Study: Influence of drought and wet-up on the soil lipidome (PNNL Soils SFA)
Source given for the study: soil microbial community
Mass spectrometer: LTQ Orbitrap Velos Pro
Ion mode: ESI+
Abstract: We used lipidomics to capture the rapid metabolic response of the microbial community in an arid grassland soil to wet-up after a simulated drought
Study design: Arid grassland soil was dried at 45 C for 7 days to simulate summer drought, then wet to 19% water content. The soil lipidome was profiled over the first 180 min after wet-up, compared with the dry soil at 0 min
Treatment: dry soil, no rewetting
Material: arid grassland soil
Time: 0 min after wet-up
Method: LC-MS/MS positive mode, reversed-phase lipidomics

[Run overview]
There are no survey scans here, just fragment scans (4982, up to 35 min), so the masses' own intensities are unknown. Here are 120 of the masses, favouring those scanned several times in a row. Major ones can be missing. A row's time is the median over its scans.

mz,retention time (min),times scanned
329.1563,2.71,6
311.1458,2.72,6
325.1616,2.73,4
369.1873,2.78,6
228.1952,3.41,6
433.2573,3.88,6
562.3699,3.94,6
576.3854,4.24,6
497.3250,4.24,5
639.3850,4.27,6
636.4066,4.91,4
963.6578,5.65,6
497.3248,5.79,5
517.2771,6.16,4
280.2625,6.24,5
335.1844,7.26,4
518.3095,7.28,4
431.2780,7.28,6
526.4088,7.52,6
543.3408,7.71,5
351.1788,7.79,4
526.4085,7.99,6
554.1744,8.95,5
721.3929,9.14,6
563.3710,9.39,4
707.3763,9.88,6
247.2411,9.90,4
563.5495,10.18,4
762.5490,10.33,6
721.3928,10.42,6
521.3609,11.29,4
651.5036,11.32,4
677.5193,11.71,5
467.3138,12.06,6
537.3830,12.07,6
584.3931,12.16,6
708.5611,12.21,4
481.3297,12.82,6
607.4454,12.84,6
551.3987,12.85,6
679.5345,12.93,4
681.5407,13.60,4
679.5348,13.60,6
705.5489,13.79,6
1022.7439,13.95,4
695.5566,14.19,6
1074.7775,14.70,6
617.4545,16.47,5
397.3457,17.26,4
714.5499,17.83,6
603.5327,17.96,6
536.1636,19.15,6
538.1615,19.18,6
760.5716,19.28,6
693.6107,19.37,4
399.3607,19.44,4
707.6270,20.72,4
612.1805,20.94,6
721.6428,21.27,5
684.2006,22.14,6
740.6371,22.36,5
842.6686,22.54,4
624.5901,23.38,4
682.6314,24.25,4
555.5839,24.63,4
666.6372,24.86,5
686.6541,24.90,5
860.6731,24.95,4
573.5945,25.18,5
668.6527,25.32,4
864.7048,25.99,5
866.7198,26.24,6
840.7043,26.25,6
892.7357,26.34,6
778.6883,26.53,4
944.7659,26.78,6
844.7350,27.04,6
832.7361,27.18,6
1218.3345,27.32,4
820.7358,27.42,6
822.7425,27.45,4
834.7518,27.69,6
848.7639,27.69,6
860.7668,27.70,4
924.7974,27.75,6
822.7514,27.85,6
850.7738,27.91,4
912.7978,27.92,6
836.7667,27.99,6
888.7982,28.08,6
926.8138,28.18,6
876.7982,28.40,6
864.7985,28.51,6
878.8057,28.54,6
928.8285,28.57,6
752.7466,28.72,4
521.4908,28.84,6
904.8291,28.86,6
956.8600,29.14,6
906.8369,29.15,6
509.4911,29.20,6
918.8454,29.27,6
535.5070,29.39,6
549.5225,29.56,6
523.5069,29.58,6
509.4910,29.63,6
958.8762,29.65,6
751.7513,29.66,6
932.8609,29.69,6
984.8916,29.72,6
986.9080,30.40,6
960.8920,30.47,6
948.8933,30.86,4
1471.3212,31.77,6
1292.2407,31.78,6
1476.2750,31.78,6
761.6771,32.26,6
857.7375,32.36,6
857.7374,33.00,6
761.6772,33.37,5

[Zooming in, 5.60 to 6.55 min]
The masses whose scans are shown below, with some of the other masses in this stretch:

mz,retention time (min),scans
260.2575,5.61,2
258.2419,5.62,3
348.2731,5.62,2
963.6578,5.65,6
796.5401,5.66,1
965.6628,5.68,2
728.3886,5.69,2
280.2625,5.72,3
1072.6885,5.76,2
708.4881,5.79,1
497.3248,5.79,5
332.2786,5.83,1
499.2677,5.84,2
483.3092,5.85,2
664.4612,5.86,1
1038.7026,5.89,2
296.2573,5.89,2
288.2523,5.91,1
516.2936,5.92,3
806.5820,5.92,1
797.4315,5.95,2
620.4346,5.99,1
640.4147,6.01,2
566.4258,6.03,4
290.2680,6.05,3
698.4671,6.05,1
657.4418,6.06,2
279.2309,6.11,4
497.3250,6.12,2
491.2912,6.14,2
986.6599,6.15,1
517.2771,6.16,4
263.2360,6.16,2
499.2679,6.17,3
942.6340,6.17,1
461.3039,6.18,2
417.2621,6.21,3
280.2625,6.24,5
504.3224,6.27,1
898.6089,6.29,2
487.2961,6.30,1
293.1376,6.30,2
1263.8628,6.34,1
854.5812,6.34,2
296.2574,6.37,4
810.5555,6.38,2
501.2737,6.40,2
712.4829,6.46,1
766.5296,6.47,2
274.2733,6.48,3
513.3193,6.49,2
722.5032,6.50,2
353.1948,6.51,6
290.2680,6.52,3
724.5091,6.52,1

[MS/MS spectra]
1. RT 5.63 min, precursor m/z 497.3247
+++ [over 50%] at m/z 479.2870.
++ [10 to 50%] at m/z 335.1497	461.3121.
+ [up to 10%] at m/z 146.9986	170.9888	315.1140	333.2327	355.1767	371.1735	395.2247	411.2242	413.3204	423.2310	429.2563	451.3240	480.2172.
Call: Ion formula probably C31H45O5+. A better scan would help confirm this. Much of the strong signal is not assigned to this ion.

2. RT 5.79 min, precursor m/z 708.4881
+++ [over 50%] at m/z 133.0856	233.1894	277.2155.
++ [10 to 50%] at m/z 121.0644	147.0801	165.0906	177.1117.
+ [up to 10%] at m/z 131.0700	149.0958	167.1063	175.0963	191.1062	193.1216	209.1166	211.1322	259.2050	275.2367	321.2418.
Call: Likely formula C36H66O12 ([M+NH4]+, ion C36H70NO12+).
Structure candidates for C36H66O12 [M+NH4]+, most likely first: Octoxynol-11, CC(C)(C)CC(C)(C)c1ccc(OCCOCCOCCOCCOCCOCCOCCOCCOCCOCCOCCO)cc1 44%; CCCCCCCCc1ccc(OCCOCCOCCOCCOCCOCCOCCOCCOCCOCCOCCO)cc1 20%; none of these 36%
Peaks: m/z 321.2418 C20H33O3+; m/z 277.2155 C18H29O2+; m/z 275.2367 C19H31O+; m/z 259.2050 C18H27O+; m/z 233.1894 C16H25O+; m/z 209.1166 C12H17O3+; m/z 191.1062 C12H15O2+; m/z 177.1117 C8H17O4+; m/z 175.0963 C8H15O4+; m/z 165.0906 C10H13O2+; m/z 149.0958 C10H13O+; m/z 147.0801 C10H11O+; m/z 133.0856 C6H13O3+; m/z 131.0700 C6H11O3+; m/z 121.0644 C8H9O+

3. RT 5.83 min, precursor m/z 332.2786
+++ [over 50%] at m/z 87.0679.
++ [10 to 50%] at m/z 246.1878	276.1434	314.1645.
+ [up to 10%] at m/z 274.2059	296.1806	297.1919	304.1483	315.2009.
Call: Ion formula probably C18H38NO4+. A better scan would help confirm this.
Structure candidates for C18H34O4 [M+NH4]+, most likely first: Dibutyl sebacate, CCCCOC(=O)CCCCCCCCC(=O)OCCCC 21%; none of these 79%

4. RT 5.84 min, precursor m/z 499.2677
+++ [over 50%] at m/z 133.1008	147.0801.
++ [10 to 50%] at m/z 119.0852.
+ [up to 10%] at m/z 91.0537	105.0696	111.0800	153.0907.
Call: Ion formula probably C29H39O7+.
Peaks: m/z 147.0801 C10H11O+; m/z 133.1008 C10H13+; m/z 119.0852 C9H11+; m/z 91.0537 C7H7+

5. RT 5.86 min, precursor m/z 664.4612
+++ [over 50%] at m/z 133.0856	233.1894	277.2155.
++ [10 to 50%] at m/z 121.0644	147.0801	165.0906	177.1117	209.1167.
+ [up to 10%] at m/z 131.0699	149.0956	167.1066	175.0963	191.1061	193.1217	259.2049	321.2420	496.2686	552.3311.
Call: Likely formula C34H62O11 ([M+NH4]+, ion C34H66NO11+). Likely class: Benzene and substituted derivatives.
Structure candidates for C34H62O11 [M+NH4]+, most likely first: Oxtoxynol-10, CC(C)(C)CC(C)(C)c1ccc(OCCOCCOCCOCCOCCOCCOCCOCCOCCOCCO)cc1 47%; CCCCCCCCc1ccc(OCCOCCOCCOCCOCCOCCOCCOCCOCCOCCO)cc1 9%; CCCCCC(C)(C)c1ccc(OCCOCCOCCOCCOCCOCCOCCOCCOCCOCCO)cc1 3%; none of these 41%
Peaks: m/z 321.2420 C20H33O3+; m/z 277.2155 C18H29O2+; m/z 259.2049 C18H27O+; m/z 233.1894 C16H25O+; m/z 209.1167 C12H17O3+; m/z 191.1061 C12H15O2+; m/z 177.1117 C8H17O4+; m/z 175.0963 C8H15O4+; m/z 167.1066 C10H15O2+; m/z 165.0906 C10H13O2+; m/z 149.0956 C10H13O+; m/z 147.0801 C10H11O+; m/z 133.0856 C6H13O3+; m/z 131.0699 C6H11O3+; m/z 121.0644 C8H9O+

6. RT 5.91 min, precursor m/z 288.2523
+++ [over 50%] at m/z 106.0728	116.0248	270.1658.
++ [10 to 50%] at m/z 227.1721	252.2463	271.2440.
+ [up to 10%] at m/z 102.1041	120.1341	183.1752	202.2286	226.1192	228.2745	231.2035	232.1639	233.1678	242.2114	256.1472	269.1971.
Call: Ion formula probably C16H34NO3+. Much of the strong signal is not assigned to this ion.

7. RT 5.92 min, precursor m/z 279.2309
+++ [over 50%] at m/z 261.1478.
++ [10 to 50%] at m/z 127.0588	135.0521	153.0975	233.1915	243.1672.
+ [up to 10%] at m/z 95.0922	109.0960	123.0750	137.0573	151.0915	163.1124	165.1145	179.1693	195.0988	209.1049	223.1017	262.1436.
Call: The ion is C18H31O2+. A better scan would help confirm this. Much of the strong signal is not assigned to this ion.

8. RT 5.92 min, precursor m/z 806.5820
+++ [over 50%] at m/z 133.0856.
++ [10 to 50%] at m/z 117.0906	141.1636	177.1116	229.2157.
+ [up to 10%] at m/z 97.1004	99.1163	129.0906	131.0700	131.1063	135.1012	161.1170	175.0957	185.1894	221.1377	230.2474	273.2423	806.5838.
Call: Likely formula C39H80O15 ([M+NH4]+, ion C39H84NO15+).
Structure candidates for C39H80O15 [M+NH4]+, most likely first: CCCCCCCCCCCOCCOCCOCCOCCOCCOCCOCCOCCOCCOCCOCCOCCOCCOCCO 43%; none of these 57%
Peaks: m/z 806.5838 C39H84NO15+ precursor; m/z 230.2474 C14H32NO+; m/z 229.2157 C14H29O2+; m/z 221.1377 C10H21O5+; m/z 185.1894 C12H25O+; m/z 177.1116 C8H17O4+; m/z 175.0957 C8H15O4+; m/z 161.1170 C8H17O3+; m/z 141.1636 C10H21+; m/z 135.1012 C6H15O3+; m/z 133.0856 C6H13O3+; m/z 131.1063 C7H15O2+; m/z 131.0700 C6H11O3+; m/z 129.0906 C7H13O2+; m/z 117.0906 C6H13O2+; m/z 99.1163 C7H15+; m/z 97.1004 C7H13+

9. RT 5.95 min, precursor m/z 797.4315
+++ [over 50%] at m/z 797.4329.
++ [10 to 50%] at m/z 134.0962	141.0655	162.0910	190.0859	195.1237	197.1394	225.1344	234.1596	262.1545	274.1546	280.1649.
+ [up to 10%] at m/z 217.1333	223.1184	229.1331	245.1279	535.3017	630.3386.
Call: Low-mass fragments fit 141.0655 C6H9N2O2+, 134.0962 C9H12N+. No confident formula. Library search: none.

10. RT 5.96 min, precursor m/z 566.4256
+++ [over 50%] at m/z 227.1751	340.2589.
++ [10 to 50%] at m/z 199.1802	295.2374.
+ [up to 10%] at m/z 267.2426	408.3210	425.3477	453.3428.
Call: Likely formula C30H55N5O5 ([M+H]+, ion C30H56N5O5+). Likely class: Carboxylic acids and derivatives.
Structure candidates for C30H55N5O5 [M+H]+, most likely first: CC(C)CC1NC(=O)C(CC(C)C)NC(=O)C(CC(C)C)NC(=O)C(CC(C)C)NC(=O)C(CC(C)C)NC1=O 19%; Viscumamide, CCC(C)C1NC(=O)C(CC(C)C)NC(=O)C(C(C)CC)NC(=O)C(CC(C)C)NC(=O)C(CC(C)C)NC1=O 13%; Clavatustide C, CCC(C)C1NC(=O)C(CC(C)C)NC(=O)C(CC(C)C)NC(=O)C(CC(C)C)NC(=O)C(C(C)CC)NC1=O 7%; Cyclo-(L-Ile-Leu-Leu-Leu-Leu), CCC(C)C1NC(=O)C(CC(C)C)NC(=O)C(CC(C)C)NC(=O)C(CC(C)C)NC(=O)C(CC(C)C)NC1=O 7%; none of these 54%
Peaks: m/z 453.3428 C24H45N4O4+ (C6H11NO lost); m/z 425.3477 C23H45N4O3+ (C7H11NO2 lost); m/z 408.3210 C23H42N3O3+ (C7H14N2O2 lost); m/z 340.2589 C18H34N3O3+; m/z 295.2374 C17H31N2O2+; m/z 267.2426 C16H31N2O+; m/z 227.1751 C12H23N2O2+; m/z 199.1802 C11H23N2O+

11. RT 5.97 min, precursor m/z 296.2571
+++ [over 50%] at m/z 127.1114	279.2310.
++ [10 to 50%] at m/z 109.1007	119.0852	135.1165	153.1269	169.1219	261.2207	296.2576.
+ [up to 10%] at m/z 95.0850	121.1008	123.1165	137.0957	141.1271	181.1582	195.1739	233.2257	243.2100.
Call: The ion is C18H34NO2+.
Peaks: m/z 296.2576 C18H34NO2+ precursor; m/z 279.2310 C18H31O2+ (NH3 lost); m/z 261.2207 C18H29O+ (H2O + NH3 lost); m/z 243.2100 C18H27+ (2 H2O + NH3 lost); m/z 233.2257 C17H29+ (CH5NO2 lost); m/z 195.1739 C13H23O+ (C5H11NO lost); m/z 181.1582 C12H21O+ (C6H13NO lost); m/z 169.1219 C10H17O2+ (C8H17N lost); m/z 153.1269 C10H17O+ (C8H17NO lost); m/z 141.1271 C9H17O+ (C9H17NO lost); m/z 137.0957 C9H13O+ (C9H21NO lost); m/z 135.1165 C10H15+ (C8H19NO2 lost); m/z 127.1114 C8H15O+ (C10H19NO lost); m/z 123.1165 C9H15+ (C9H19NO2 lost); m/z 121.1008 C9H13+ (C9H21NO2 lost); m/z 119.0852 C9H11+; m/z 109.1007 C8H13+ (C10H21NO2 lost); m/z 95.0850 C7H11+

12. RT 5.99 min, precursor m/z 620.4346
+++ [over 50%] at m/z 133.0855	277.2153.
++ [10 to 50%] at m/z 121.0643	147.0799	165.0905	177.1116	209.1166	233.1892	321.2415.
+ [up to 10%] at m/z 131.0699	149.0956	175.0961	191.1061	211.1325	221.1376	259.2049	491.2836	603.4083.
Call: Likely formula C32H58O10 ([M+NH4]+, ion C32H62NO10+).
Structure candidates for C32H58O10 [M+NH4]+, most likely first: Igepal CA, CC(C)(C)CC(C)(C)c1ccc(OCCOCCOCCOCCOCCOCCOCCOCCOCCO)cc1 44%; CCCCCCCCc1ccc(OCCOCCOCCOCCOCCOCCOCCOCCOCCO)cc1 14%; none of these 42%
Peaks: m/z 603.4083 C32H59O10+ (NH3 lost); m/z 491.2836 C24H43O10+ (C8H19N lost); m/z 321.2415 C20H33O3+; m/z 277.2153 C18H29O2+; m/z 259.2049 C18H27O+; m/z 233.1892 C16H25O+; m/z 221.1376 C10H21O5+; m/z 211.1325 C12H19O3+; m/z 209.1166 C12H17O3+; m/z 191.1061 C12H15O2+; m/z 177.1116 C8H17O4+; m/z 165.0905 C10H13O2+; m/z 149.0956 C10H13O+; m/z 147.0799 C10H11O+; m/z 133.0855 C6H13O3+; m/z 131.0699 C6H11O3+; m/z 121.0643 C8H9O+

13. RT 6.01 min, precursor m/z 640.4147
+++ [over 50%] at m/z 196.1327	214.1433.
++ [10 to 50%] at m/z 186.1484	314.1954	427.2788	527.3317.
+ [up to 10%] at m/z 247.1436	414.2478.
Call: Neutral formula C33H57N3O9 ([M+H]+); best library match Enniatin B, SMILES CC(C)C1OC(=O)C(C(C)C)N(C)C(=O)C(C(C)C)OC(=O)C(C(C)C)N(C)C(=O)C(C(C)C)OC(=O)C(C(C)C)N(C)C1=O. (Peptidomimetics).
Peaks: m/z 527.3317 C27H47N2O8+ (C6H11NO lost); m/z 427.2788 C22H39N2O6+; m/z 414.2478 C21H36NO7+; m/z 314.1954 C16H28NO5+; m/z 214.1433 C11H20NO3+; m/z 196.1327 C11H18NO2+; m/z 186.1484 C10H20NO2+

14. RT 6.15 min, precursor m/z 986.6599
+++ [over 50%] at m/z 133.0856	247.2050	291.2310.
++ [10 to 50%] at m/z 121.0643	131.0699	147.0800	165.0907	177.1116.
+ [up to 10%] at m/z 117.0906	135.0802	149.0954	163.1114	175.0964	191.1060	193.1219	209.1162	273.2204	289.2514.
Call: [M+NH4]+ of C49H92O18; best candidate, uncertain: CCCCCCCCCc1ccc(OCCOCCOCCOCCOCCOCCOCCOCCOCCOCCOCCOCCOCCOCCOCCOCCOCCO)cc1.
Structure candidates for C49H92O18 [M+NH4]+, most likely first: CCCCCCCCCc1ccc(OCCOCCOCCOCCOCCOCCOCCOCCOCCOCCOCCOCCOCCOCCOCCOCCOCCO)cc1 60%; none of these 40%
Peaks: m/z 291.2310 C19H31O2+; m/z 289.2514 C20H33O+; m/z 273.2204 C19H29O+; m/z 247.2050 C17H27O+; m/z 193.1219 C12H17O2+; m/z 177.1116 C8H17O4+; m/z 175.0964 C8H15O4+; m/z 165.0907 C10H13O2+; m/z 163.1114 C11H15O+; m/z 149.0954 C10H13O+; m/z 147.0800 C10H11O+; m/z 135.0802 C9H11O+; m/z 133.0856 C6H13O3+; m/z 131.0699 C6H11O3+; m/z 121.0643 C8H9O+; m/z 117.0906 C6H13O2+

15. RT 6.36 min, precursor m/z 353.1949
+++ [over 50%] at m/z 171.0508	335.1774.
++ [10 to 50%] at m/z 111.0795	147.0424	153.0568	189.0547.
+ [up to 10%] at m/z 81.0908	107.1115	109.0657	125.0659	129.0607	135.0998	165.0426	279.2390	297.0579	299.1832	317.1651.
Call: The ion is C19H29O6+. A better scan would help confirm this. Much of the strong signal is not assigned to this ion.

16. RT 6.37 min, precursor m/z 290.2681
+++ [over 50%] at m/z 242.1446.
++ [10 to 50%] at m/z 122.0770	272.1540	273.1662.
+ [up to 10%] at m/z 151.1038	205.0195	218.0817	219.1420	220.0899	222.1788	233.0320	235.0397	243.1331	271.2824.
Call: Ion formula probably C16H36NO3+. A better scan would help confirm this. Much of the strong signal is not assigned to this ion.

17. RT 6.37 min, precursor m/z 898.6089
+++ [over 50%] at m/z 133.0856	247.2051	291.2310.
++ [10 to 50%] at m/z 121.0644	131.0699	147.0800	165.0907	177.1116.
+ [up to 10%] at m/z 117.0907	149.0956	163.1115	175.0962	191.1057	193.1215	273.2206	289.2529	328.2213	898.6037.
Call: Tentatively CCCCCCCCCc1ccc(OCCOCCOCCOCCOCCOCCOCCOCCOCCOCCOCCOCCOCCOCCOCCO)cc1 or a related isomer (C45H84O16, [M+NH4]+).
Structure candidates for C45H84O16 [M+NH4]+, most likely first: CCCCCCCCCc1ccc(OCCOCCOCCOCCOCCOCCOCCOCCOCCOCCOCCOCCOCCOCCOCCO)cc1 25%; CCCCCC(C)(CC)c1ccc(OCCOCCOCCOCCOCCOCCOCCOCCOCCOCCOCCOCCOCCOCCOCCO)cc1 4%; none of these 71%
Peaks: m/z 898.6037 C45H88NO16+ precursor; m/z 291.2310 C19H31O2+; m/z 273.2206 C19H29O+; m/z 247.2051 C17H27O+; m/z 193.1215 C12H17O2+; m/z 191.1057 C12H15O2+; m/z 177.1116 C8H17O4+; m/z 175.0962 C8H15O4+; m/z 165.0907 C10H13O2+; m/z 163.1115 C11H15O+; m/z 149.0956 C10H13O+; m/z 147.0800 C10H11O+; m/z 133.0856 C6H13O3+; m/z 131.0699 C6H11O3+; m/z 121.0644 C8H9O+; m/z 117.0907 C6H13O2+

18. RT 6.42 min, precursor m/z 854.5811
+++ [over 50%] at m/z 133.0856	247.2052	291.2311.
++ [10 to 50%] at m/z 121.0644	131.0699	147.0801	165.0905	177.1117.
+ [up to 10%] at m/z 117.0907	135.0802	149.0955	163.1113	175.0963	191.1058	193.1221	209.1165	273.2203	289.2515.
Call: Tentatively CCCCCCCCCc1ccc(OCCOCCOCCOCCOCCOCCOCCOCCOCCOCCOCCOCCOCCOCCO)cc1 or a related isomer (C43H80O15, [M+NH4]+). Likely class: Phenol ethers.
Structure candidates for C43H80O15 [M+NH4]+, most likely first: CCCCCCCCCc1ccc(OCCOCCOCCOCCOCCOCCOCCOCCOCCOCCOCCOCCOCCOCCO)cc1 23%; CCC(C)CCC(CC)c1ccc(OCCOCCOCCOCCOCCOCCOCCOCCOCCOCCOCCOCCOCCOCCO)cc1 4%; CCCCCCC(C)(C)c1ccc(OCCOCCOCCOCCOCCOCCOCCOCCOCCOCCOCCOCCOCCOCCO)cc1 3%; none of these 70%
Peaks: m/z 291.2311 C19H31O2+; m/z 273.2203 C19H29O+; m/z 247.2052 C17H27O+; m/z 209.1165 C12H17O3+; m/z 193.1221 C12H17O2+; m/z 191.1058 C12H15O2+; m/z 177.1117 C8H17O4+; m/z 175.0963 C8H15O4+; m/z 165.0905 C10H13O2+; m/z 163.1113 C11H15O+; m/z 149.0955 C10H13O+; m/z 147.0801 C10H11O+; m/z 135.0802 C9H11O+; m/z 133.0856 C6H13O3+; m/z 131.0699 C6H11O3+; m/z 121.0644 C8H9O+; m/z 117.0907 C6H13O2+

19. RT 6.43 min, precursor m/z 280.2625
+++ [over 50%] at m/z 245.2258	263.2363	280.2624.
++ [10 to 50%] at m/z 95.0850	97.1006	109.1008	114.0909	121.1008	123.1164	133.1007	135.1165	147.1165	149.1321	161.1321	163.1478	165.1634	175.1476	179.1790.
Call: Likely formula C18H33NO ([M+H]+, ion C18H34NO+). Likely class: Fatty Acyls.
Peaks: m/z 280.2624 C18H34NO+ precursor; m/z 263.2363 C18H31O+ (NH3 lost); m/z 245.2258 C18H29+ (H2O + NH3 lost); m/z 179.1790 C13H23+ (C5H11NO lost); m/z 165.1634 C12H21+ (C6H13NO lost); m/z 163.1478 C12H19+ (C6H15NO lost); m/z 149.1321 C11H17+ (C7H17NO lost); m/z 147.1165 C11H15+; m/z 135.1165 C10H15+ (C8H19NO lost); m/z 133.1007 C10H13+; m/z 123.1164 C9H15+ (C9H19NO lost); m/z 121.1008 C9H13+ (C9H21NO lost); m/z 114.0909 C6H12NO+ (C12H22 lost); m/z 109.1008 C8H13+ (C10H21NO lost); m/z 97.1006 C7H13+ (C11H21NO lost); m/z 95.0850 C7H11+ (C11H23NO lost)

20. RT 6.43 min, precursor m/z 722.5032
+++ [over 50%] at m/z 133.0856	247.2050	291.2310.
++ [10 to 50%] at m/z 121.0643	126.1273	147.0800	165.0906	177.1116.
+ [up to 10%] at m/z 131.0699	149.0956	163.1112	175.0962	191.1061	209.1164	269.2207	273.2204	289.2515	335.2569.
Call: The ion is C37H72NO12+. Likely class: Phenol ethers.
Peaks: m/z 291.2310 C19H31O2+; m/z 289.2515 C20H33O+; m/z 273.2204 C19H29O+; m/z 247.2050 C17H27O+; m/z 209.1164 C12H17O3+; m/z 191.1061 C12H15O2+; m/z 177.1116 C8H17O4+; m/z 175.0962 C8H15O4+; m/z 165.0906 C10H13O2+; m/z 163.1112 C11H15O+; m/z 149.0956 C10H13O+; m/z 147.0800 C10H11O+; m/z 133.0856 C6H13O3+; m/z 131.0699 C6H11O3+; m/z 121.0643 C8H9O+

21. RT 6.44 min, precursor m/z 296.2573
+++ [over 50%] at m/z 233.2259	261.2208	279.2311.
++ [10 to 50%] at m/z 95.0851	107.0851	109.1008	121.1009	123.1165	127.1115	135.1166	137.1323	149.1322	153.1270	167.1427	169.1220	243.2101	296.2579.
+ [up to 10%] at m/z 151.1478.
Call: The ion is C18H34NO2+.
Peaks: m/z 296.2579 C18H34NO2+ precursor; m/z 279.2311 C18H31O2+ (NH3 lost); m/z 261.2208 C18H29O+ (H2O + NH3 lost); m/z 243.2101 C18H27+ (2 H2O + NH3 lost); m/z 233.2259 C17H29+ (CH5NO2 lost); m/z 169.1220 C10H17O2+ (C8H17N lost); m/z 167.1427 C11H19O+ (C7H15NO lost); m/z 153.1270 C10H17O+ (C8H17NO lost); m/z 151.1478 C11H19+ (C7H15NO2 lost); m/z 149.1322 C11H17+ (C7H17NO2 lost); m/z 137.1323 C10H17+ (C8H17NO2 lost); m/z 135.1166 C10H15+ (C8H19NO2 lost); m/z 127.1115 C8H15O+ (C10H19NO lost); m/z 123.1165 C9H15+ (C9H19NO2 lost); m/z 121.1009 C9H13+ (C9H21NO2 lost); m/z 109.1008 C8H13+ (C10H21NO2 lost); m/z 107.0851 C8H11+ (C10H23NO2 lost); m/z 95.0851 C7H11+

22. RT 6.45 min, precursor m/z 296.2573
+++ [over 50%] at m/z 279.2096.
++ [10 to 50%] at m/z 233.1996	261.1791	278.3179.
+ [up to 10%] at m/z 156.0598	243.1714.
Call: Ion formula probably C18H34NO2+. Much of the strong signal is not assigned to this ion.

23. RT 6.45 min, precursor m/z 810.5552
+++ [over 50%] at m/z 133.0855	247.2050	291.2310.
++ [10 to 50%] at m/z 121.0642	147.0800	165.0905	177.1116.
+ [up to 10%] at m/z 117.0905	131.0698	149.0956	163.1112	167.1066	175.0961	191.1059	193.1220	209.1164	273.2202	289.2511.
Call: Tentatively CCCCCCCCCc1ccc(OCCOCCOCCOCCOCCOCCOCCOCCOCCOCCOCCOCCOCCO)cc1 or a related isomer (C41H76O14, [M+NH4]+). Likely class: Phenol ethers.
Structure candidates for C41H76O14 [M+NH4]+, most likely first: CCCCCCCCCc1ccc(OCCOCCOCCOCCOCCOCCOCCOCCOCCOCCOCCOCCOCCO)cc1 38%; CCC(C)CCC(CC)c1ccc(OCCOCCOCCOCCOCCOCCOCCOCCOCCOCCOCCOCCOCCO)cc1 6%; CCCCCCC(C)(C)c1ccc(OCCOCCOCCOCCOCCOCCOCCOCCOCCOCCOCCOCCOCCO)cc1 5%; CCCCCC(C)(CC)c1ccc(OCCOCCOCCOCCOCCOCCOCCOCCOCCOCCOCCOCCOCCO)cc1 4%; none of these 47%
Peaks: m/z 291.2310 C19H31O2+; m/z 273.2202 C19H29O+; m/z 247.2050 C17H27O+; m/z 209.1164 C12H17O3+; m/z 191.1059 C12H15O2+; m/z 177.1116 C8H17O4+; m/z 175.0961 C8H15O4+; m/z 165.0905 C10H13O2+; m/z 163.1112 C11H15O+; m/z 149.0956 C10H13O+; m/z 147.0800 C10H11O+; m/z 133.0855 C6H13O3+; m/z 131.0698 C6H11O3+; m/z 121.0642 C8H9O+

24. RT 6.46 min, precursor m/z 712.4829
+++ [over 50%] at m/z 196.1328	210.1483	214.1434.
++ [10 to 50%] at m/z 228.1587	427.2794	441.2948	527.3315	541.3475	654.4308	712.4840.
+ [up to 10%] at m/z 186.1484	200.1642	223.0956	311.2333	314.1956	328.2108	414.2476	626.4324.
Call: No confident formula. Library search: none.

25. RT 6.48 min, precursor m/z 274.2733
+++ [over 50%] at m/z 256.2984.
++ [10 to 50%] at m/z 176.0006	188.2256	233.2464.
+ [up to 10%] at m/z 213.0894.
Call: The ion is C16H36NO2+.

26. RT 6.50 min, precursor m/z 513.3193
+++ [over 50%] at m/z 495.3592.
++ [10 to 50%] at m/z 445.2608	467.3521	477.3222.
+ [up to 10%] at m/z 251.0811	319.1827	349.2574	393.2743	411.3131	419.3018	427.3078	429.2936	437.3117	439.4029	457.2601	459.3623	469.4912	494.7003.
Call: The ion is C31H45O6+. A better scan would help confirm this. Much of the strong signal is not assigned to this ion.

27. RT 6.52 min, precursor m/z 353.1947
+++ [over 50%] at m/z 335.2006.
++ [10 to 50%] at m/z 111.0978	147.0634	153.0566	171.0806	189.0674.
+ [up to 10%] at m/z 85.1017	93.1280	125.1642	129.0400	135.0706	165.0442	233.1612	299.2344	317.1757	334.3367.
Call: The ion is C19H29O6+. A better scan would help confirm this. Much of the strong signal is not assigned to this ion.

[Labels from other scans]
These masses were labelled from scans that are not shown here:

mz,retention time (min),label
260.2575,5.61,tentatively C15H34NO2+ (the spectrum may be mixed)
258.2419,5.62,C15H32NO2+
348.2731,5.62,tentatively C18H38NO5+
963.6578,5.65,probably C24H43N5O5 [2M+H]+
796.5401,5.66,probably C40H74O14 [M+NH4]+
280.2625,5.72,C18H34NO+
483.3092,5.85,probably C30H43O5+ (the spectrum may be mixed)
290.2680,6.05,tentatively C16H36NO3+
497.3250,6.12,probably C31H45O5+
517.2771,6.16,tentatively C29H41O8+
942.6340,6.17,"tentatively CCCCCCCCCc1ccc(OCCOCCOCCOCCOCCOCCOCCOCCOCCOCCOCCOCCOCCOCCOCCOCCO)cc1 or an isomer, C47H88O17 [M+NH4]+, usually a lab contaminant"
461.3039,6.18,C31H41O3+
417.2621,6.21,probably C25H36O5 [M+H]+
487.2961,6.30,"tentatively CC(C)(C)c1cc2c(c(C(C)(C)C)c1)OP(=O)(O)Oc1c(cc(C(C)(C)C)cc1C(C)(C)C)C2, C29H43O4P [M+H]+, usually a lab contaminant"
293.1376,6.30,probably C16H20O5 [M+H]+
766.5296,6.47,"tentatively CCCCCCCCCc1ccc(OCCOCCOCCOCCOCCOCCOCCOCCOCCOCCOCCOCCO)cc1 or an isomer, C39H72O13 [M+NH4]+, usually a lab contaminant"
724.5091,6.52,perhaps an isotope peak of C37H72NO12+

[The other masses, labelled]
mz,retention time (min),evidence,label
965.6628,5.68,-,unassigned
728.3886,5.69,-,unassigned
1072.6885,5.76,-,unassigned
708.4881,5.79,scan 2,probably C36H66O12 [M+NH4]+
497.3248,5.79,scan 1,tentatively C31H45O5+ (the spectrum may be mixed)
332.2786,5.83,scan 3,tentatively C18H38NO4+
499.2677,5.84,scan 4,tentatively C29H39O7+
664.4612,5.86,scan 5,probably C34H62O11 [M+NH4]+
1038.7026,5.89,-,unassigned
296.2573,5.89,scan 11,C18H34NO2+
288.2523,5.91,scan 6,tentatively C16H34NO3+ (the spectrum may be mixed)
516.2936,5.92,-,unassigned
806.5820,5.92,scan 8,probably C39H80O15 [M+NH4]+
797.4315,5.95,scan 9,unassigned
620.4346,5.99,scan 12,probably C32H58O10 [M+NH4]+
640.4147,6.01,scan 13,"putatively Enniatin B, C33H57N3O9 [M+H]+"
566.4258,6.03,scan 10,probably C30H55N5O5 [M+H]+
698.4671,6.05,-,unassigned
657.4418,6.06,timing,probably [M+NH4]+ of the molecule that gives 640.4147 (putatively Enniatin B)
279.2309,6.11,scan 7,probably C18H31O2+ (the spectrum may be mixed)
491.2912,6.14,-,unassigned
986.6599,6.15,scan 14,"tentatively CCCCCCCCCc1ccc(OCCOCCOCCOCCOCCOCCOCCOCCOCCOCCOCCOCCOCCOCCOCCOCCOCCO)cc1, C49H92O18 [M+NH4]+, usually a lab contaminant"
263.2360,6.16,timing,probably [M+H-NH3]+ of the molecule that gives 280.2625 (C18H33NO)
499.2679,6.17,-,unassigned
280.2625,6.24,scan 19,probably C18H33NO [M+H]+
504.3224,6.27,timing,"probably [M+NH4]+ of the molecule that gives 487.2961 (C29H43O4P), usually a lab contaminant"
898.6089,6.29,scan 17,"tentatively CCCCCCCCCc1ccc(OCCOCCOCCOCCOCCOCCOCCOCCOCCOCCOCCOCCOCCOCCOCCO)cc1 or an isomer, C45H84O16 [M+NH4]+, usually a lab contaminant"
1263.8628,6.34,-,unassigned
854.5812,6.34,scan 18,"tentatively CCCCCCCCCc1ccc(OCCOCCOCCOCCOCCOCCOCCOCCOCCOCCOCCOCCOCCOCCO)cc1 or an isomer, C43H80O15 [M+NH4]+, usually a lab contaminant"
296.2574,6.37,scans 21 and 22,C18H34NO2+
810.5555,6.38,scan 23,"tentatively CCCCCCCCCc1ccc(OCCOCCOCCOCCOCCOCCOCCOCCOCCOCCOCCOCCOCCO)cc1 or an isomer, C41H76O14 [M+NH4]+, usually a lab contaminant"
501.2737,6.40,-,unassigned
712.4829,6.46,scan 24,unassigned
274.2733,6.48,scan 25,probably C16H36NO2+
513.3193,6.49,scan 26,probably C31H45O6+ (the spectrum may be mixed)
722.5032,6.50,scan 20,"C37H72NO12+, in a PEG-type series, so probably a contaminant"
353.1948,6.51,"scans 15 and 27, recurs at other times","probably C19H29O6+ (the spectrum may be mixed) (perhaps background, or a peak's tail)"
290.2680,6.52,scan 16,tentatively C16H36NO3+ (the spectrum may be mixed)

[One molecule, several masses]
- At 6.01 min, 2 masses probably come from one molecule, putatively Enniatin B (C33H57N3O9): 640.4147 [M+H]+ and 657.4418 [M+NH4]+.
- At 6.24 min, 2 masses probably come from one molecule, C18H33NO: 280.2625 [M+H]+ and 263.2360 [M+H-NH3]+.
- At 6.30 min, 2 masses probably come from one molecule, tentatively CC(C)(C)c1cc2c(c(C(C)(C)C)c1)OP(=O)(O)Oc1c(cc(C(C)(C)C)cc1C(C)(C)C)C2 (C29H43O4P), usually a lab contaminant: 487.2961 [M+H]+ and 504.3224 [M+NH4]+.